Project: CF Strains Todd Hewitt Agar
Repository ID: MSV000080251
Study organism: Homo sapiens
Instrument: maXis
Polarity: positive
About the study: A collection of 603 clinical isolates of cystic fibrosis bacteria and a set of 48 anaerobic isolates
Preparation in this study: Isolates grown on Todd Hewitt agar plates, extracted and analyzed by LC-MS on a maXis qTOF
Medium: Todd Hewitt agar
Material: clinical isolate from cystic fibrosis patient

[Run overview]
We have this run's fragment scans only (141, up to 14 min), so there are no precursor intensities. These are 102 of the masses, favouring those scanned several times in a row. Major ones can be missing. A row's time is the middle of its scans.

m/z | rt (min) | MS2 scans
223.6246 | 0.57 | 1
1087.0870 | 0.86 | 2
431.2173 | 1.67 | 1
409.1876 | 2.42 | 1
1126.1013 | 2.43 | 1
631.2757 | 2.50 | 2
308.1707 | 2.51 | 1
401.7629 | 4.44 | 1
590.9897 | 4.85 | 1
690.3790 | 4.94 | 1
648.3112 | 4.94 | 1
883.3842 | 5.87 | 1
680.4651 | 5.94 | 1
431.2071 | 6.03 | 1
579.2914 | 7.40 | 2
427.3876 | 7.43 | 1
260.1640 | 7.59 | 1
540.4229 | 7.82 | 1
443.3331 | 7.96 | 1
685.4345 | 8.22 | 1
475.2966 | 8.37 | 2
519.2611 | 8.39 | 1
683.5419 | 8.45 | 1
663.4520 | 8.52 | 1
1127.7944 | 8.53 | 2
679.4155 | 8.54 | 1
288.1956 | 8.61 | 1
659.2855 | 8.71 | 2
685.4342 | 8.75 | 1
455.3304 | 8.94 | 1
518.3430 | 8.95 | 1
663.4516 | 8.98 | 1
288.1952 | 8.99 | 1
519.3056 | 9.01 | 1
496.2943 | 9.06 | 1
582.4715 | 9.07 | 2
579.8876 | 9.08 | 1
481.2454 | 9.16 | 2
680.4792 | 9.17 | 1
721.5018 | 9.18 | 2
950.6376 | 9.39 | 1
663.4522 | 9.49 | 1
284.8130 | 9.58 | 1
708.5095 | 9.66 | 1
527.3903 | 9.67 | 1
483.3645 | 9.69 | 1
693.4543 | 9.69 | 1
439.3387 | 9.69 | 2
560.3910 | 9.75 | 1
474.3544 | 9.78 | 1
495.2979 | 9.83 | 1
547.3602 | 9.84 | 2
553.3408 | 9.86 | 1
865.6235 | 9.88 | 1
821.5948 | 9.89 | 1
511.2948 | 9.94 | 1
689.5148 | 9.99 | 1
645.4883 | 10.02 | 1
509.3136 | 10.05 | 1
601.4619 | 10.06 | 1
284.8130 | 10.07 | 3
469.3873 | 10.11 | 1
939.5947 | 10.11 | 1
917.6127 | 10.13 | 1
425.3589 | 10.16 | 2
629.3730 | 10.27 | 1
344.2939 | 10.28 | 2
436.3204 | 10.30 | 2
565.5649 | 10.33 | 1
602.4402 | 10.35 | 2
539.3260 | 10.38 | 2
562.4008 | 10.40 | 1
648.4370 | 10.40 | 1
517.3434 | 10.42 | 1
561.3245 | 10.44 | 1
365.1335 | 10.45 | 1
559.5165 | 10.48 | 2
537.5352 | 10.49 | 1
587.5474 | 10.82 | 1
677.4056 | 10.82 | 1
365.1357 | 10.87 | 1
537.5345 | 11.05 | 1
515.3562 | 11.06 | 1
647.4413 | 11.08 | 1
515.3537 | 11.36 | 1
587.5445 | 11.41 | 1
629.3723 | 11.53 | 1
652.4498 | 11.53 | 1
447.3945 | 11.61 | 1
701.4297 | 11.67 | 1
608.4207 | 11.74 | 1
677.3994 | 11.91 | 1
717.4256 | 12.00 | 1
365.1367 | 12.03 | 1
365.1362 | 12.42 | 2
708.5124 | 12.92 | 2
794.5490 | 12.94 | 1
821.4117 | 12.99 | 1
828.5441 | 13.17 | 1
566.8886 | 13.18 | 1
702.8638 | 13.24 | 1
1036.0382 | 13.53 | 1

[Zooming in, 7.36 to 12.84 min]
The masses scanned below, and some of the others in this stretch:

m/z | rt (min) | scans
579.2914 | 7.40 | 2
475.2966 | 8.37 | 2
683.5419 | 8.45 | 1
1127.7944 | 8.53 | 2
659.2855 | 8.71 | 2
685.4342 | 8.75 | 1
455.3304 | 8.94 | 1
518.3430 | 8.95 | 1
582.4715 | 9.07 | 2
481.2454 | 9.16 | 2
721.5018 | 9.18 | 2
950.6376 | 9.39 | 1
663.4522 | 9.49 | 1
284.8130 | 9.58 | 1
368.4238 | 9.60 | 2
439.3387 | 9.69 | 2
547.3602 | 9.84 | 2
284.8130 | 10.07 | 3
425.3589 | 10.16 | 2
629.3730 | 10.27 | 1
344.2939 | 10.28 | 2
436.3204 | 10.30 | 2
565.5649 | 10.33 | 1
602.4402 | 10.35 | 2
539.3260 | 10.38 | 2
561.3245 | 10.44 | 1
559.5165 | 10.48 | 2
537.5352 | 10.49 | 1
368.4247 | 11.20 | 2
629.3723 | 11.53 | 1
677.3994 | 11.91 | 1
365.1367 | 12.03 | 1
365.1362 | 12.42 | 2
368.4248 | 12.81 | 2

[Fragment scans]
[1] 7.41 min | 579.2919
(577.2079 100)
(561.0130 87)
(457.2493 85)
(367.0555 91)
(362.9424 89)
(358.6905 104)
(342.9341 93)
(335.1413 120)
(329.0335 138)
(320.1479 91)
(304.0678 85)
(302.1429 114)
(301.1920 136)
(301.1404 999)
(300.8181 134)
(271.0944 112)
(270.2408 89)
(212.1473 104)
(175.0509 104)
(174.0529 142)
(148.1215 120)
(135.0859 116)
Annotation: Best ion formula, uncertain: C32H44NaO8+.

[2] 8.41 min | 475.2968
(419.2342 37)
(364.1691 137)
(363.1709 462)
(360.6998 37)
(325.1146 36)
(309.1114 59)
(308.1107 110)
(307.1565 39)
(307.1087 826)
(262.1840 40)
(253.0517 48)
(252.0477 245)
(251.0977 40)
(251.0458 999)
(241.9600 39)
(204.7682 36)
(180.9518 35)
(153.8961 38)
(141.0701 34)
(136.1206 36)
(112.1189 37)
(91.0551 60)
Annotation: [M+H]+ of C28H43O4P; best candidate, uncertain: bis(2,4-ditert-butylphenyl) hydrogen phosphate, CC(C)(C)c1ccc(OP(=O)(O)Oc2ccc(C(C)(C)C)cc2C(C)(C)C)c(C(C)(C)C)c1.
Structure candidates for C28H43O4P [M+H]+, most likely first: 0.68 bis(2,4-ditert-butylphenyl) hydrogen phosphate, CC(C)(C)c1ccc(OP(=O)(O)Oc2ccc(C(C)(C)C)cc2C(C)(C)C)c(C(C)(C)C)c1 | 0.32 something else
Peaks: 363.1709 C20H28O4P+ | 307.1087 C16H20O4P+ | 251.0458 C12H12O4P+ | 91.0551 C7H7+

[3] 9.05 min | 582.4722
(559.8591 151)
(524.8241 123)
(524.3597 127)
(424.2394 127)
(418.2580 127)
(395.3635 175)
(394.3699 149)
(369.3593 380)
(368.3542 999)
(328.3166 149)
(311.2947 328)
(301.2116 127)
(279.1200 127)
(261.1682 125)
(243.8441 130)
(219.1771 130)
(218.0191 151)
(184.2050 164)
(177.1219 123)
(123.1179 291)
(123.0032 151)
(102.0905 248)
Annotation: Best ion formula, uncertain: C34H64NO6+.

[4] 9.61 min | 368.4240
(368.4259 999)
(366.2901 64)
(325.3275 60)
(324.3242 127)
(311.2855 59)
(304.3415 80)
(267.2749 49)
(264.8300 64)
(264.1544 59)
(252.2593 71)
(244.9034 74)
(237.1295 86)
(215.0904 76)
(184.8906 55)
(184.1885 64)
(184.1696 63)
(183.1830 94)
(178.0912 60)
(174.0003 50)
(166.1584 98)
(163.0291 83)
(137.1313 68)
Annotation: Best ion formula, uncertain: C25H54N+. This scan alone may not settle the call.

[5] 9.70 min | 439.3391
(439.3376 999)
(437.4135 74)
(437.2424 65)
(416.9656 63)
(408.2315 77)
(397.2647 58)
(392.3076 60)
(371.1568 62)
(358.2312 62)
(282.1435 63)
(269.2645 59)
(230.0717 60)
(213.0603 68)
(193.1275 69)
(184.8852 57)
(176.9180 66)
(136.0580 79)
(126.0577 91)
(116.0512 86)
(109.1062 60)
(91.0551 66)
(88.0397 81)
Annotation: Best ion formula, uncertain: C24H48NaO5+. Another ion of the same compound would help confirm this.

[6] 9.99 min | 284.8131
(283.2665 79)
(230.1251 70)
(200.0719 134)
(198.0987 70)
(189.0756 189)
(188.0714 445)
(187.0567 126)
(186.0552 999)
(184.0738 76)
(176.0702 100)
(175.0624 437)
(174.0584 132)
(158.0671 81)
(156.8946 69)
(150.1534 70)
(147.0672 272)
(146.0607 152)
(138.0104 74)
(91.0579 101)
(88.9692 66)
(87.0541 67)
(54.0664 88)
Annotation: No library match. No confident formula.

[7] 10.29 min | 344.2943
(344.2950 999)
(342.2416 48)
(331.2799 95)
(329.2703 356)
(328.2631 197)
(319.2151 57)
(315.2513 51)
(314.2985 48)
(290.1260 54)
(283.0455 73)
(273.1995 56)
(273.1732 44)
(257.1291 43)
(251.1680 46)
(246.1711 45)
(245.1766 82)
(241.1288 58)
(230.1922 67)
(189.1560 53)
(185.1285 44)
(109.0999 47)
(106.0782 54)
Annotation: Best ion formula, uncertain: C23H38NO+. This scan alone may not settle the call.

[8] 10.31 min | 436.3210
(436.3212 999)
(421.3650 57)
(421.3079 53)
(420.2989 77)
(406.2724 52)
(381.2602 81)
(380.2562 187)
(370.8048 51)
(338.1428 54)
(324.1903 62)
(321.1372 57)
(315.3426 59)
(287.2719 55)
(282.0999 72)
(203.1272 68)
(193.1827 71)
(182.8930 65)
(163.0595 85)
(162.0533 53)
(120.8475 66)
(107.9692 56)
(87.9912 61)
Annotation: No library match. No confident formula. Neutral losses: C4H8 to 380.2562.

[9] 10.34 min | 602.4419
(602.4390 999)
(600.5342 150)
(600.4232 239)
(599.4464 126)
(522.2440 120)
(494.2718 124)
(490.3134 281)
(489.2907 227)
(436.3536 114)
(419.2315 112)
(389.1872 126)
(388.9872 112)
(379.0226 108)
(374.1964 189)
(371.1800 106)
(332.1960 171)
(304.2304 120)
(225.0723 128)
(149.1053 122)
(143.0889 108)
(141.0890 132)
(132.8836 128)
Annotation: Best ion formula, uncertain: C34H61NNaO6+. This scan alone may not settle the call.

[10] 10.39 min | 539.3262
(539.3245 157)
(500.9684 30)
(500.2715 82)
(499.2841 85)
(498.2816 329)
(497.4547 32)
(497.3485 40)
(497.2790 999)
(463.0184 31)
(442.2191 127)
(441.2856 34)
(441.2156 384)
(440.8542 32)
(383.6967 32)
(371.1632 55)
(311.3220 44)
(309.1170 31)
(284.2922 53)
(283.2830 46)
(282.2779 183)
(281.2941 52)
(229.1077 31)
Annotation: Ion C31H49NaO4P+, likely [M+Na]+ of C31H49O4P; structure open. Another ion of the same compound would help confirm this.
Peaks: 539.3245 C31H49NaO4P+ precursor | 497.2790 C28H43NaO4P+ | 441.2156 C24H35NaO4P+

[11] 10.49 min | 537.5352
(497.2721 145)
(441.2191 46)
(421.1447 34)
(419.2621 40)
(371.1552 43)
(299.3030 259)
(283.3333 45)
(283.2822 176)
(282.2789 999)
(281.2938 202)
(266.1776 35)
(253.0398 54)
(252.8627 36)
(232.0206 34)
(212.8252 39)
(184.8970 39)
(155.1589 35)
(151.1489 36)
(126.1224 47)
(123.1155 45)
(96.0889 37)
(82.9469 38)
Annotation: Tentatively N-[2-(hexadecanoylamino)ethyl]hexadecanamide, CCCCCCCCCCCCCCCC(=O)NCCNC(=O)CCCCCCCCCCCCCCC or a related isomer (C34H68N2O2, [M+H]+).
Peaks: 299.3030 C18H39N2O+ | 283.3333 C20H43+ | 282.2789 C18H36NO+ | 281.2938 C18H37N2+ | 123.1155 C9H15+

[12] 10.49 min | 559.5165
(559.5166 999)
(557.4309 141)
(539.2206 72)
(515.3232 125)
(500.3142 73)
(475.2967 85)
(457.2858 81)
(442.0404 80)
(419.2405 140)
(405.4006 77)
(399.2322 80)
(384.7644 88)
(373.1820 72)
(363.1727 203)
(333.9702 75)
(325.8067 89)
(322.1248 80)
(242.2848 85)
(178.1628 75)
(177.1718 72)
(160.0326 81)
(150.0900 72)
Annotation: Appears at about the same time as scan 11, and together they fit one molecule, C34H68N2O2, as [M+H]+ there and [M+Na]+ here. So this ion is probably C34H68N2NaO2+.

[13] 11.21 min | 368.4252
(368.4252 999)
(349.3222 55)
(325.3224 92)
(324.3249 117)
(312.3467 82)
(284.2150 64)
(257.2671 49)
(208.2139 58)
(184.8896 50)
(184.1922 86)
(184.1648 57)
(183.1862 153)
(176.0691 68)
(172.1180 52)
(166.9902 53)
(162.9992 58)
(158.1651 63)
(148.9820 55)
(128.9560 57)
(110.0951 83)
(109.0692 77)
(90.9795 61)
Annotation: Best ion formula, uncertain: C25H54N+.

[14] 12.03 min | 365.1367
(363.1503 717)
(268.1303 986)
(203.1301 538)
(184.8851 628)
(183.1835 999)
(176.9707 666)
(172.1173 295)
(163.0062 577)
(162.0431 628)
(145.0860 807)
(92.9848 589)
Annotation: Best ion formula, uncertain: C20H22NaO5+. This scan alone may not settle the call. Some main peaks are unassigned, so the spectrum may be mixed.

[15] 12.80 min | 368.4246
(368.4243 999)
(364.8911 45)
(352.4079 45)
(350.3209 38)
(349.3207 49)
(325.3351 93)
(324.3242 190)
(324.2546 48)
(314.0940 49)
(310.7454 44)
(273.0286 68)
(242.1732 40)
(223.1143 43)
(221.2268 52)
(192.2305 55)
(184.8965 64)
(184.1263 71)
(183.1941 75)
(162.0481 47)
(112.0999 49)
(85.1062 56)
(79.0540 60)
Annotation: Best ion formula, uncertain: C25H54N+. This scan alone may not settle the call.

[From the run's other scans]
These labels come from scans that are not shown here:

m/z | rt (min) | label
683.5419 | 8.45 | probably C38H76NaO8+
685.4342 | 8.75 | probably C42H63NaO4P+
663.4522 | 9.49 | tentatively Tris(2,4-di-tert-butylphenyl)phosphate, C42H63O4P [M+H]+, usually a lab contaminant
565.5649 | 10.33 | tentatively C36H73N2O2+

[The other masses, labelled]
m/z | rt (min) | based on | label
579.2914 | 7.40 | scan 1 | tentatively C32H44NaO8+
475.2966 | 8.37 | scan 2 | tentatively bis(2,4-ditert-butylphenyl) hydrogen phosphate, C28H43O4P [M+H]+, usually a lab contaminant
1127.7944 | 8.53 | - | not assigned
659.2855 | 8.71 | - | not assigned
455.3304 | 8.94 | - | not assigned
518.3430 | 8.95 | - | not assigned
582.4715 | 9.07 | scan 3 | tentatively C34H64NO6+
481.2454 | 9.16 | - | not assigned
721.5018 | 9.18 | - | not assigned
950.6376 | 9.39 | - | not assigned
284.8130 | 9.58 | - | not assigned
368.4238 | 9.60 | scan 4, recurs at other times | tentatively C25H54N+ (perhaps background, or a peak's tail)
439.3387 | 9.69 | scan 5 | tentatively C24H48NaO5+
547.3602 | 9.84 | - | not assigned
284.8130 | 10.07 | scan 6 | not assigned
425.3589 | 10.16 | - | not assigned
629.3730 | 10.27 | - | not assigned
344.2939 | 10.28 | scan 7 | tentatively C23H38NO+
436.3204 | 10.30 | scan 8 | not assigned
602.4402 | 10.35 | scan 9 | tentatively C34H61NNaO6+
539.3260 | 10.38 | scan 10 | probably C31H49O4P [M+Na]+
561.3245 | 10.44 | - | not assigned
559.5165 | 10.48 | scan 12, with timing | probably [M+Na]+ of the molecule that gives 537.5352 (tentatively N-[2-(hexadecanoylamino)ethyl]hexadecanamide or an isomer), usually a lab contaminant
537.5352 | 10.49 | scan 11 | tentatively N-[2-(hexadecanoylamino)ethyl]hexadecanamide or an isomer, C34H68N2O2 [M+H]+, usually a lab contaminant
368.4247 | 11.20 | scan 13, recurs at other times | tentatively C25H54N+ (perhaps background, or a peak's tail)
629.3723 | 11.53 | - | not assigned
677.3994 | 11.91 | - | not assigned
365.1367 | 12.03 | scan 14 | tentatively C20H22NaO5+ (the spectrum may be mixed)
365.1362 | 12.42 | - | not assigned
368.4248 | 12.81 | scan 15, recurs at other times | tentatively C25H54N+ (perhaps background, or a peak's tail)

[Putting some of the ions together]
- At 10.49 min, 2 masses probably come from one molecule, tentatively N-[2-(hexadecanoylamino)ethyl]hexadecanamide or an isomer (C34H68N2O2), usually a lab contaminant: 537.5352 [M+H]+ and 559.5165 [M+Na]+.